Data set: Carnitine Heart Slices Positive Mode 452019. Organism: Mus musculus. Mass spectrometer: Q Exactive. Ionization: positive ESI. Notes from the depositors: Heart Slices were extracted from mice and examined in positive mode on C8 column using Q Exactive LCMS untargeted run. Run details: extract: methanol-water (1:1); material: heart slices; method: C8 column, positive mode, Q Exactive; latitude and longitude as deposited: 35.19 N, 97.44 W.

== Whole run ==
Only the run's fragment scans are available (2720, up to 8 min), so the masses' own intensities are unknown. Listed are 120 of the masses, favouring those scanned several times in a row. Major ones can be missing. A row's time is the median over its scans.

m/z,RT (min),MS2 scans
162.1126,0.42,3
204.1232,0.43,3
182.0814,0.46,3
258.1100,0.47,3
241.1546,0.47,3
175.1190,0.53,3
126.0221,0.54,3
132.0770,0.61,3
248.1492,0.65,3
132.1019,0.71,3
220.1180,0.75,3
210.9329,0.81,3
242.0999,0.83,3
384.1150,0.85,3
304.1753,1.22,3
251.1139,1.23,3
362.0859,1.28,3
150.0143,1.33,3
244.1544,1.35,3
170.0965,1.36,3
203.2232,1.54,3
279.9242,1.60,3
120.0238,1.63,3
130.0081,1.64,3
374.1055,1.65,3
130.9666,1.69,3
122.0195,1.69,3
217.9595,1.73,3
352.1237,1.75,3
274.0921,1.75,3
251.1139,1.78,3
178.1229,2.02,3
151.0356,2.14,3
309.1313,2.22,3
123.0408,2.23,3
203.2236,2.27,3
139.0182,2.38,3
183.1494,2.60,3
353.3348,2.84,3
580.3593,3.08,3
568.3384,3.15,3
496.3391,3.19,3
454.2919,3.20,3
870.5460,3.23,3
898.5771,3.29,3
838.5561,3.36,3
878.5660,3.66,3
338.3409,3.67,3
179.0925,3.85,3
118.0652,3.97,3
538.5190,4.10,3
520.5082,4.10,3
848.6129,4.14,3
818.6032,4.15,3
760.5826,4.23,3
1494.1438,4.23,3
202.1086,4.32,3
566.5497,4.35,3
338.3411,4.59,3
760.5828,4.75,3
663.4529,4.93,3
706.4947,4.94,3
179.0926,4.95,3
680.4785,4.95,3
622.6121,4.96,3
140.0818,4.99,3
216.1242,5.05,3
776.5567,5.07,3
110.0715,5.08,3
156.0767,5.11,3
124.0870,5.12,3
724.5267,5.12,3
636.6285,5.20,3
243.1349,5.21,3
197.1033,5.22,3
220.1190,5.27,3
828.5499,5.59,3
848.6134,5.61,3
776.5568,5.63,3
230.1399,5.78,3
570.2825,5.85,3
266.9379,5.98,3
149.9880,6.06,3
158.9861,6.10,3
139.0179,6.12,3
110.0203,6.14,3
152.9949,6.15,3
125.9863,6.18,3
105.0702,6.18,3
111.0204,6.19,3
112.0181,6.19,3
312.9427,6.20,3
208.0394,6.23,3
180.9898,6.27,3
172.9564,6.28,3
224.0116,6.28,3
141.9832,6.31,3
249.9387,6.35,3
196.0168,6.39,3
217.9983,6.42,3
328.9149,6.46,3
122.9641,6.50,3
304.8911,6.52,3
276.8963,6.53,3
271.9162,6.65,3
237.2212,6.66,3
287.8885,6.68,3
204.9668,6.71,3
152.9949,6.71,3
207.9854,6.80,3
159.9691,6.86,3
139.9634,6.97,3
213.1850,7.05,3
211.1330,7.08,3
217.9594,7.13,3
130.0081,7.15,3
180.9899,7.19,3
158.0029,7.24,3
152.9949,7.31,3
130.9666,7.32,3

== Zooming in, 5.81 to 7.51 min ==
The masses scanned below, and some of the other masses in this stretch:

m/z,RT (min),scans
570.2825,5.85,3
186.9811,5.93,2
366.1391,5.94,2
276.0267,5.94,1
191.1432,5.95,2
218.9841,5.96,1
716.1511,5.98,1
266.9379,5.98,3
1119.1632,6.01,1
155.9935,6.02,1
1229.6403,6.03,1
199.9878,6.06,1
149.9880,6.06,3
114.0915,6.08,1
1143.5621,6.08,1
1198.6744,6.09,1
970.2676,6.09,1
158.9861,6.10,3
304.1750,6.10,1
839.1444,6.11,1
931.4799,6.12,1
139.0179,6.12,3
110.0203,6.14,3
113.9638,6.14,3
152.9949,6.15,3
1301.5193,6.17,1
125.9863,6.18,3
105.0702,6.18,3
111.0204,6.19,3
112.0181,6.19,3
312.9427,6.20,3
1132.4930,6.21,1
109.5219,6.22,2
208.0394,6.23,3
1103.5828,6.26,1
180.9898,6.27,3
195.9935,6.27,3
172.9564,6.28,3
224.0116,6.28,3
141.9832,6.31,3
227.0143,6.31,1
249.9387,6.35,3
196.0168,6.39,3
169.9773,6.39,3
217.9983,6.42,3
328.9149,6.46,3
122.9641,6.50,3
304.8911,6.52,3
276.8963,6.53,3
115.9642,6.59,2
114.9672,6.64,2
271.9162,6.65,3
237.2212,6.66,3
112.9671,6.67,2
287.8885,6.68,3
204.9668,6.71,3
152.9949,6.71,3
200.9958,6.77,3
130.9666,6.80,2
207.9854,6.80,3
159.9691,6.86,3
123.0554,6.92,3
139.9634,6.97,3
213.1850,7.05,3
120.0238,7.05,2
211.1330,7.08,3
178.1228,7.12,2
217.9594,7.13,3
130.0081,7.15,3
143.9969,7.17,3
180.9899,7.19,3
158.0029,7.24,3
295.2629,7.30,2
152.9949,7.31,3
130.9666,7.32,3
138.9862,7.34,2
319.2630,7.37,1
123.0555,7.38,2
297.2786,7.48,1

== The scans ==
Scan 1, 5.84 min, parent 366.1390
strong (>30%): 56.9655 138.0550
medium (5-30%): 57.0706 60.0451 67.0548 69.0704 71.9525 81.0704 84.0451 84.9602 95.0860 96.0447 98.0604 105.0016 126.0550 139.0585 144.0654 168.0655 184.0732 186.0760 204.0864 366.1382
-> Ion C14H24NO10+, likely [M+H-H2O]+ of C14H25NO11; structure open. Likely class: Organooxygen compounds.
Peak formulas, by exact mass:
- 366.1382 C14H24NO10+ (precursor)
- 204.0864 C8H14NO5+
- 186.0760 C8H12NO4+
- 168.0655 C8H10NO3+
- 144.0654 C6H10NO3+
- 138.0550 C7H8NO2+
- 126.0550 C6H8NO2+
- 98.0604 C5H8NO+
- 96.0447 C5H6NO+
- 95.0860 C7H11+
- 84.0451 C4H6NO+
- 81.0704 C6H9+
- 69.0704 C5H9+
- 67.0548 C5H7+
- 60.0451 C2H6NO+
- 57.0706 C4H9+
Ranked candidates:
- Glycan Lacto-N-biose, CC(=O)NC1C(O)OC(CO)C(O)C1OC1OC(CO)C(O)C(O)C1O as [M+H-H2O]+ 0.17
- Gal.beta.1-4GlcNAc, CC(=O)NC1C(O)OC(CO)C(OC2OC(CO)C(O)C(O)C2O)C1O as [M+H-H2O]+ 0.08
- GlcNAcbeta1-3Galbeta, CC(=O)NC1C(OC2C(O)C(O)OC(CO)C2O)OC(CO)C(O)C1O as [M+H-H2O]+ 0.04
- CC(=O)NC1C2OCC(O2)C(OC2OC(CO)C(O)C(O)C2O)C1O as [M+H]+ 0.04
- something else 0.67

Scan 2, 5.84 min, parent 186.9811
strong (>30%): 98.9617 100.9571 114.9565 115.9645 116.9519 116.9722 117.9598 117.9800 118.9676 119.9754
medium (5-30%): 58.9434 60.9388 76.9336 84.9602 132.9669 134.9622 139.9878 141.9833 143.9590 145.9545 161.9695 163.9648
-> Likely inorganic or metal-containing ion.

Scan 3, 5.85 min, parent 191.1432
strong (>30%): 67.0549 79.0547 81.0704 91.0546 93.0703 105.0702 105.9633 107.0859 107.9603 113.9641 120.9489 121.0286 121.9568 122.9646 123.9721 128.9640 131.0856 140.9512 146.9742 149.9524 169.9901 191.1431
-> Ion formula probably C13H19O+. Some main peaks are unassigned, so the spectrum may be mixed.

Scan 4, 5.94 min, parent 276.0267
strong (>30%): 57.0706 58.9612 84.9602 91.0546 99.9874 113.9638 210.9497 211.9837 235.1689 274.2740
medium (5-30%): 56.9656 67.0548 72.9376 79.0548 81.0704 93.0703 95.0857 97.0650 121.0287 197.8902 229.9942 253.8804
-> Likely inorganic or metal-containing ion.

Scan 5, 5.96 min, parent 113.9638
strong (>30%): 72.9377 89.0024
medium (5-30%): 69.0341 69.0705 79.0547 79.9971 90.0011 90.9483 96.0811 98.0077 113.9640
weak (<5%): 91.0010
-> Likely inorganic or metal-containing ion. This scan alone may not settle the call.

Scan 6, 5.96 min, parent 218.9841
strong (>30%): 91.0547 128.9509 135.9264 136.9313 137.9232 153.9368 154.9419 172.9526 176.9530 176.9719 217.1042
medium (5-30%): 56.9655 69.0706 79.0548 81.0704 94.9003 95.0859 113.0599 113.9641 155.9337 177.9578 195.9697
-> Likely inorganic or metal-containing ion.

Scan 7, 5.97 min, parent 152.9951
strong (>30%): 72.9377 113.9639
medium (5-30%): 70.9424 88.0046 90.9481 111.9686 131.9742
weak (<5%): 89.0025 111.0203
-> Likely inorganic or metal-containing ion.

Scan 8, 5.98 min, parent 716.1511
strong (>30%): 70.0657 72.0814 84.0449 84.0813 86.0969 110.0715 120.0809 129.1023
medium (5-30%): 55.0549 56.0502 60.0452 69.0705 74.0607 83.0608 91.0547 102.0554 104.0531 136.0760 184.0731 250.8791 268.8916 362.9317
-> Fragments with one fitting formula: 136.0760 C8H10NO+, 129.1023 C6H13N2O+, 120.0809 C8H10N+, 110.0715 C5H8N3+, 102.0554 C4H8NO2+, 91.0547 C7H7+, 86.0969 C5H12N+, 84.0813 C5H10N+, 84.0449 C4H6NO+, 83.0608 C4H7N2+, 74.0607 C3H8NO+, 72.0814 C4H10N+, 70.0657 C4H8N+, 69.0705 C5H9+, 60.0452 C2H6NO+, 56.0502 C3H6N+, 55.0549 C4H7+.

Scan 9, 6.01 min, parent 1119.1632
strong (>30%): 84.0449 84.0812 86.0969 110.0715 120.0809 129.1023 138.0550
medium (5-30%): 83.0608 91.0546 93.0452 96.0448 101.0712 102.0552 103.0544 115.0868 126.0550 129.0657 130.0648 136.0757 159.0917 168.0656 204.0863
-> Fragments with one fitting formula: 159.0917 C10H11N2+, 130.0648 C9H8N+, 129.0657 C5H9N2O2+, 120.0809 C8H10N+, 115.0868 C5H11N2O+, 110.0715 C5H8N3+, 103.0544 C8H7+, 102.0552 C4H8NO2+, 101.0712 C4H9N2O+, 96.0448 C5H6NO+, 93.0452 C5H5N2+, 91.0546 C7H7+, 86.0969 C5H12N+, 84.0812 C5H10N+, 84.0449 C4H6NO+, 83.0608 C4H7N2+.

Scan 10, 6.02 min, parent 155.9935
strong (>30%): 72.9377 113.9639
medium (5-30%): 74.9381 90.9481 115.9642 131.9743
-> Likely inorganic or metal-containing ion.

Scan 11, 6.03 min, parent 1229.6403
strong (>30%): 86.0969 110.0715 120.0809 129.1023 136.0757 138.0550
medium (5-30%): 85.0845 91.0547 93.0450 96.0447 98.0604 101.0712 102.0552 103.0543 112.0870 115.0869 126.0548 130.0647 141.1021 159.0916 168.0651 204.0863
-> Fragments with one fitting formula: 159.0916 C10H11N2+, 120.0809 C8H10N+, 115.0869 C5H11N2O+, 112.0870 C5H10N3+, 110.0715 C5H8N3+, 103.0543 C8H7+, 102.0552 C4H8NO2+, 101.0712 C4H9N2O+, 98.0604 C5H8NO+, 96.0447 C5H6NO+, 93.0450 C5H5N2+, 91.0547 C7H7+, 86.0969 C5H12N+.

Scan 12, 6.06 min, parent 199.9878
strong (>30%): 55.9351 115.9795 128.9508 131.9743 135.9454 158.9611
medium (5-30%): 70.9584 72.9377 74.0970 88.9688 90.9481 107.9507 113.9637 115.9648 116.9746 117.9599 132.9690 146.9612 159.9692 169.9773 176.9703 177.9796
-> Likely inorganic or metal-containing ion.

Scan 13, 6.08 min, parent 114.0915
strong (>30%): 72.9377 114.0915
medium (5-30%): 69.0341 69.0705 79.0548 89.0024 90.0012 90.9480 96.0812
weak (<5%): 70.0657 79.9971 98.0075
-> Ion formula probably C6H12NO+. Some main peaks are unassigned, so the spectrum may be mixed.

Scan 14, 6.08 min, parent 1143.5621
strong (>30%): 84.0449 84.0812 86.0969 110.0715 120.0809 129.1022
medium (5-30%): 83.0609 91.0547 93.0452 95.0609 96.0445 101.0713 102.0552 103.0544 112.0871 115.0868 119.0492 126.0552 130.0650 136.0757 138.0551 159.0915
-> Fragments with one fitting formula: 159.0915 C10H11N2+, 138.0551 C7H8NO2+, 130.0650 C9H8N+, 126.0552 C6H8NO2+, 120.0809 C8H10N+, 115.0868 C5H11N2O+, 112.0871 C5H10N3+, 110.0715 C5H8N3+, 103.0544 C8H7+, 102.0552 C4H8NO2+, 101.0713 C4H9N2O+, 96.0445 C5H6NO+, 95.0609 C5H7N2+, 93.0452 C5H5N2+, 91.0547 C7H7+, 86.0969 C5H12N+, 84.0812 C5H10N+, 84.0449 C4H6NO+, 83.0609 C4H7N2+.

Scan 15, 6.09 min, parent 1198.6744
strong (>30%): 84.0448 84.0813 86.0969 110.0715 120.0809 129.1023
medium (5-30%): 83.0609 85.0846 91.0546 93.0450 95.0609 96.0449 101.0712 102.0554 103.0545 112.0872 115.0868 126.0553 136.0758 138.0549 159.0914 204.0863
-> Fragments with one fitting formula: 159.0914 C10H11N2+, 129.1023 C6H13N2O+, 126.0553 C6H8NO2+, 120.0809 C8H10N+, 115.0868 C5H11N2O+, 112.0872 C5H10N3+, 110.0715 C5H8N3+, 103.0545 C8H7+, 102.0554 C4H8NO2+, 101.0712 C4H9N2O+, 96.0449 C5H6NO+, 95.0609 C5H7N2+, 93.0450 C5H5N2+, 91.0546 C7H7+, 86.0969 C5H12N+, 84.0813 C5H10N+, 84.0448 C4H6NO+, 83.0609 C4H7N2+.

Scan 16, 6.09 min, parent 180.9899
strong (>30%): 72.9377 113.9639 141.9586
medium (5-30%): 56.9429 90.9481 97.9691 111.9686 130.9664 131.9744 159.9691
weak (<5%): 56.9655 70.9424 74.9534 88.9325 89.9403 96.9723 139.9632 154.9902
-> Likely inorganic or metal-containing ion.

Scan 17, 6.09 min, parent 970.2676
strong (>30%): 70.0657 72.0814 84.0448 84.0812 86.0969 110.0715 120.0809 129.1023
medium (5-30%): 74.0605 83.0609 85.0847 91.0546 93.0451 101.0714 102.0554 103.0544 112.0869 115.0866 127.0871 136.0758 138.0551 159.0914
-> Fragments with one fitting formula: 159.0914 C10H11N2+, 138.0551 C7H8NO2+, 136.0758 C8H10NO+, 127.0871 C6H11N2O+, 120.0809 C8H10N+, 115.0866 C5H11N2O+, 112.0869 C5H10N3+, 110.0715 C5H8N3+, 103.0544 C8H7+, 102.0554 C4H8NO2+, 101.0714 C4H9N2O+, 93.0451 C5H5N2+, 91.0546 C7H7+, 86.0969 C5H12N+, 84.0812 C5H10N+, 84.0448 C4H6NO+, 83.0609 C4H7N2+, 74.0605 C3H8NO+, 72.0814 C4H10N+, 70.0657 C4H8N+.

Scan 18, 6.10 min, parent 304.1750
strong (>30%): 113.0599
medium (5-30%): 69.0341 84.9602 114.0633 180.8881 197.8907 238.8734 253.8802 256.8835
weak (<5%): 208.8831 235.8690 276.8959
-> Tentatively C=C(C)C(=O)OCCOCCOCCOC(=O)C(=C)C (C14H22O6, [M+NH4]+).
Peak formulas, by exact mass:
- 113.0599 C6H9O2+
- 69.0341 C4H5O+
Ranked candidates for C14H22O6 [M+NH4]+:
- C=C(C)C(=O)OCCOCCOCCOC(=O)C(=C)C 0.67
- something else 0.33

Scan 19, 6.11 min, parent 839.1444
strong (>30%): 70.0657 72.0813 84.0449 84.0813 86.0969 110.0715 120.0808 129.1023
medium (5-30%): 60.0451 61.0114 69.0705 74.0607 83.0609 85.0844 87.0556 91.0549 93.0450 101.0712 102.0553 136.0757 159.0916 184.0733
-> Fragments with one fitting formula: 159.0916 C10H11N2+, 120.0808 C8H10N+, 110.0715 C5H8N3+, 102.0553 C4H8NO2+, 101.0712 C4H9N2O+, 93.0450 C5H5N2+, 91.0549 C7H7+, 87.0556 C3H7N2O+, 86.0969 C5H12N+, 84.0813 C5H10N+, 84.0449 C4H6NO+, 83.0609 C4H7N2+, 74.0607 C3H8NO+, 72.0813 C4H10N+, 70.0657 C4H8N+, 69.0705 C5H9+, 60.0451 C2H6NO+.

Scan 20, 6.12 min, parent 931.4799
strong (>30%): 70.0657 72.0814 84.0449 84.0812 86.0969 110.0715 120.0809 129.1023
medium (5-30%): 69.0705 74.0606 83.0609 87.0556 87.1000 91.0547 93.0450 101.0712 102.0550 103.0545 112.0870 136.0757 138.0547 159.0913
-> Fragments with one fitting formula: 129.1023 C6H13N2O+, 120.0809 C8H10N+, 112.0870 C5H10N3+, 110.0715 C5H8N3+, 103.0545 C8H7+, 102.0550 C4H8NO2+, 101.0712 C4H9N2O+, 93.0450 C5H5N2+, 91.0547 C7H7+, 87.0556 C3H7N2O+, 86.0969 C5H12N+, 84.0812 C5H10N+, 84.0449 C4H6NO+, 83.0609 C4H7N2+, 74.0606 C3H8NO+, 72.0814 C4H10N+, 70.0657 C4H8N+, 69.0705 C5H9+.

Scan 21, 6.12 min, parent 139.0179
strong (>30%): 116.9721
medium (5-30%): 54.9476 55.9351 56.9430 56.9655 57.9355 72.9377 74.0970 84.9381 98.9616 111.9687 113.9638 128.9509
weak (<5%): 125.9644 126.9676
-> Likely inorganic or metal-containing ion.

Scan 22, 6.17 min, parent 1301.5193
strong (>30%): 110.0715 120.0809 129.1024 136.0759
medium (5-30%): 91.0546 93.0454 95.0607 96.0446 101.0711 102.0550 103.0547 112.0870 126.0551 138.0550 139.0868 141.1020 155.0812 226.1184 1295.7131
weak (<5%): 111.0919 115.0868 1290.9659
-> Fragments with one fitting formula: 139.0868 C7H11N2O+, 136.0759 C8H10NO+, 129.1024 C6H13N2O+, 126.0551 C6H8NO2+, 120.0809 C8H10N+, 112.0870 C5H10N3+, 110.0715 C5H8N3+, 103.0547 C8H7+, 102.0550 C4H8NO2+, 101.0711 C4H9N2O+, 96.0446 C5H6NO+, 95.0607 C5H7N2+, 93.0454 C5H5N2+, 91.0546 C7H7+.

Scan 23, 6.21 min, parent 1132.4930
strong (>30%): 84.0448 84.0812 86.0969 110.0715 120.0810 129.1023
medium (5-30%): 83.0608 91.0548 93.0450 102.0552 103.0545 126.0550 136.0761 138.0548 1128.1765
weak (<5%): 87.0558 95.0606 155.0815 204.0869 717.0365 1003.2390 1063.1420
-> Fragments with one fitting formula: 136.0761 C8H10NO+, 120.0810 C8H10N+, 110.0715 C5H8N3+, 103.0545 C8H7+, 102.0552 C4H8NO2+, 93.0450 C5H5N2+, 91.0548 C7H7+, 86.0969 C5H12N+, 84.0812 C5H10N+, 84.0448 C4H6NO+, 83.0608 C4H7N2+.

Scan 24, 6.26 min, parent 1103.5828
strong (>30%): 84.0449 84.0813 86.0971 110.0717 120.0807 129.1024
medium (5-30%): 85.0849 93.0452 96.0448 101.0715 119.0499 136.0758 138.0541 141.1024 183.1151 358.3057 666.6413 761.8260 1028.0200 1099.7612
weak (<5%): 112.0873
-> Fragments with one fitting formula: 141.1024 C7H13N2O+, 136.0758 C8H10NO+, 129.1024 C6H13N2O+, 120.0807 C8H10N+, 110.0717 C5H8N3+, 101.0715 C4H9N2O+, 96.0448 C5H6NO+, 93.0452 C5H5N2+, 86.0971 C5H12N+, 84.0813 C5H10N+, 84.0449 C4H6NO+.

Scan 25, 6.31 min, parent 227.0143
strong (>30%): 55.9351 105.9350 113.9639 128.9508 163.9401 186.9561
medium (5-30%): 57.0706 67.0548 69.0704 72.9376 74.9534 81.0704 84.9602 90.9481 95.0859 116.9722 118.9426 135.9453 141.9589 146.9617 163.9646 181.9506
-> Likely inorganic or metal-containing ion.

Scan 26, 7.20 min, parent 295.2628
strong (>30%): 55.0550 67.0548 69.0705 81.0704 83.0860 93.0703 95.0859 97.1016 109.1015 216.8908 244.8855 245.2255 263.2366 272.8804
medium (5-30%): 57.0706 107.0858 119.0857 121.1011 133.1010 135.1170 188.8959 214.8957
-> Ion formula C19H35O2+; adduct and structure open.
Peak formulas, by exact mass:
- 263.2366 C18H31O+ (loss of CH4O)
- 135.1170 C10H15+
- 133.1010 C10H13+
- 121.1011 C9H13+
- 119.0857 C9H11+
- 109.1015 C8H13+
- 107.0858 C8H11+
- 97.1016 C7H13+
- 95.0859 C7H11+
- 93.0703 C7H9+
- 83.0860 C6H11+
- 81.0704 C6H9+
- 69.0705 C5H9+
- 67.0548 C5H7+
- 57.0706 C4H9+
- 55.0550 C4H7+

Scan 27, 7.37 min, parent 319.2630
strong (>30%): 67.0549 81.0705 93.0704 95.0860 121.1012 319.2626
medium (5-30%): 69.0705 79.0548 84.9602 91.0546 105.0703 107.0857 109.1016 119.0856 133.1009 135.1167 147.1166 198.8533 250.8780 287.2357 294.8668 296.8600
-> A weak lead: FA 20:3;O methyl ester, C21H36O3, [M+H-H2O]+.
Peak formulas, by exact mass:
- 319.2626 C21H35O2+ (precursor)
- 147.1166 C11H15+
- 135.1167 C10H15+
- 133.1009 C10H13+
- 121.1012 C9H13+
- 119.0856 C9H11+
- 109.1016 C8H13+
- 107.0857 C8H11+
- 105.0703 C8H9+
- 95.0860 C7H11+
- 93.0704 C7H9+
- 91.0546 C7H7+
- 81.0705 C6H9+
- 79.0548 C6H7+
- 69.0705 C5H9+
- 67.0549 C5H7+

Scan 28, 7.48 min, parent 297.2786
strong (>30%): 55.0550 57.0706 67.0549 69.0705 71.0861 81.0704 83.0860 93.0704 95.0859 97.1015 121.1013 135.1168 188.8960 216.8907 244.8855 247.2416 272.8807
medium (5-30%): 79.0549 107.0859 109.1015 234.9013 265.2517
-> Ion formula C19H37O2+; adduct and structure open.
Peak formulas, by exact mass:
- 135.1168 C10H15+
- 121.1013 C9H13+
- 109.1015 C8H13+
- 107.0859 C8H11+
- 97.1015 C7H13+
- 95.0859 C7H11+
- 93.0704 C7H9+
- 83.0860 C6H11+
- 81.0704 C6H9+
- 79.0549 C6H7+
- 71.0861 C5H11+
- 69.0705 C5H9+
- 67.0549 C5H7+
- 57.0706 C4H9+
- 55.0550 C4H7+

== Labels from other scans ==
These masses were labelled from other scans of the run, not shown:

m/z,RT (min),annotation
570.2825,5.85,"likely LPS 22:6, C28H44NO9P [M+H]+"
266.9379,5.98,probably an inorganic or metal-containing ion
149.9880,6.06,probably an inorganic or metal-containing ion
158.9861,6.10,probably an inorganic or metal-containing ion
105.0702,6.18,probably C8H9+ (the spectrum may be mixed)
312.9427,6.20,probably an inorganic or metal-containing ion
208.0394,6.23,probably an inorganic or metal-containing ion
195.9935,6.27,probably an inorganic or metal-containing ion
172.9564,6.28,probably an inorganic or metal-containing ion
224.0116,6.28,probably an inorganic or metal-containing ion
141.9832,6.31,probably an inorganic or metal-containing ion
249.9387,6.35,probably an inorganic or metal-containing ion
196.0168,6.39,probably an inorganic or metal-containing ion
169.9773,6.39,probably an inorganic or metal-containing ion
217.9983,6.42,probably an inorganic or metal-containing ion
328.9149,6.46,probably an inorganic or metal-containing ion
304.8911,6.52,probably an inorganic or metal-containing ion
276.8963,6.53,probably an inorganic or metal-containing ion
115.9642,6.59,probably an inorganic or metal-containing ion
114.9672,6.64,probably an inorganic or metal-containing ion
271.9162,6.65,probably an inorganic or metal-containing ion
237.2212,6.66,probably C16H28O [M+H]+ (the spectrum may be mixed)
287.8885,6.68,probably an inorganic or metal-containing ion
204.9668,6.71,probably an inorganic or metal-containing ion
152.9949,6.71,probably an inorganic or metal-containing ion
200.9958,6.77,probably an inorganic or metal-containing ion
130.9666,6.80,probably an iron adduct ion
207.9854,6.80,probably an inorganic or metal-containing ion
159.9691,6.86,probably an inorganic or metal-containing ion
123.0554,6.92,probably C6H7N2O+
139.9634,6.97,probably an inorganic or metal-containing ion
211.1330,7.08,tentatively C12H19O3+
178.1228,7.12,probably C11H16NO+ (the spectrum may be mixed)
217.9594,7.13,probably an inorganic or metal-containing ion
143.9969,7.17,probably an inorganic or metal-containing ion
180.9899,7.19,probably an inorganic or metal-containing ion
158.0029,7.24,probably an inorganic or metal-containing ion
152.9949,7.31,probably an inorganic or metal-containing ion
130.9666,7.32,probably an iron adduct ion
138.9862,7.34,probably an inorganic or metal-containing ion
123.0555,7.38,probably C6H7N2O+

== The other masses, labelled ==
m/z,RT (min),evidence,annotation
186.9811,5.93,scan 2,probably an inorganic or metal-containing ion
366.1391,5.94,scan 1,probably C14H25NO11 [M+H-H2O]+
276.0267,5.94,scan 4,probably an inorganic or metal-containing ion
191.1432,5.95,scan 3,tentatively C13H19O+ (the spectrum may be mixed)
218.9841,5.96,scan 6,probably an inorganic or metal-containing ion
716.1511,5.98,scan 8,unassigned
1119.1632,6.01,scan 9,unassigned
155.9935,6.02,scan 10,probably an inorganic or metal-containing ion
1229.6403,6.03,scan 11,unassigned
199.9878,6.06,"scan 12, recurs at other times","probably an inorganic or metal-containing ion (perhaps background, or a peak's tail)"
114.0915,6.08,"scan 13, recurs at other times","tentatively C6H12NO+ (the spectrum may be mixed) (perhaps background, or a peak's tail)"
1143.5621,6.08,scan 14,unassigned
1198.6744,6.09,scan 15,unassigned
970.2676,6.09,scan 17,unassigned
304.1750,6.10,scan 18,"tentatively C=C(C)C(=O)OCCOCCOCCOC(=O)C(=C)C, C14H22O6 [M+NH4]+, usually a lab contaminant"
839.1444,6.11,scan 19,unassigned
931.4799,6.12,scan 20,unassigned
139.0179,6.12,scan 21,probably an inorganic or metal-containing ion
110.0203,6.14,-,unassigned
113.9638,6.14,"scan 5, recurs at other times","probably an inorganic or metal-containing ion (perhaps background, or a peak's tail)"
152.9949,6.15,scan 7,probably an inorganic or metal-containing ion
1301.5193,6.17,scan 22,unassigned
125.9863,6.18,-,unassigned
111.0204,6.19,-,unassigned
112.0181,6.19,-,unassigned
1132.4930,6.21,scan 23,unassigned
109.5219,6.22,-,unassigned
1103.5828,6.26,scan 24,unassigned
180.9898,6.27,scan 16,probably an inorganic or metal-containing ion
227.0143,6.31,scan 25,probably an inorganic or metal-containing ion
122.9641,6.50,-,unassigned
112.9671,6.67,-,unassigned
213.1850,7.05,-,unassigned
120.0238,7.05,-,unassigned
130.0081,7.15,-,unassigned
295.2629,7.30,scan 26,C19H35O2+
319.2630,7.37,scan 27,"tentatively FA 20:3;O methyl ester, C21H36O3 [M+H-H2O]+"
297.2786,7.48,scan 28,C19H37O2+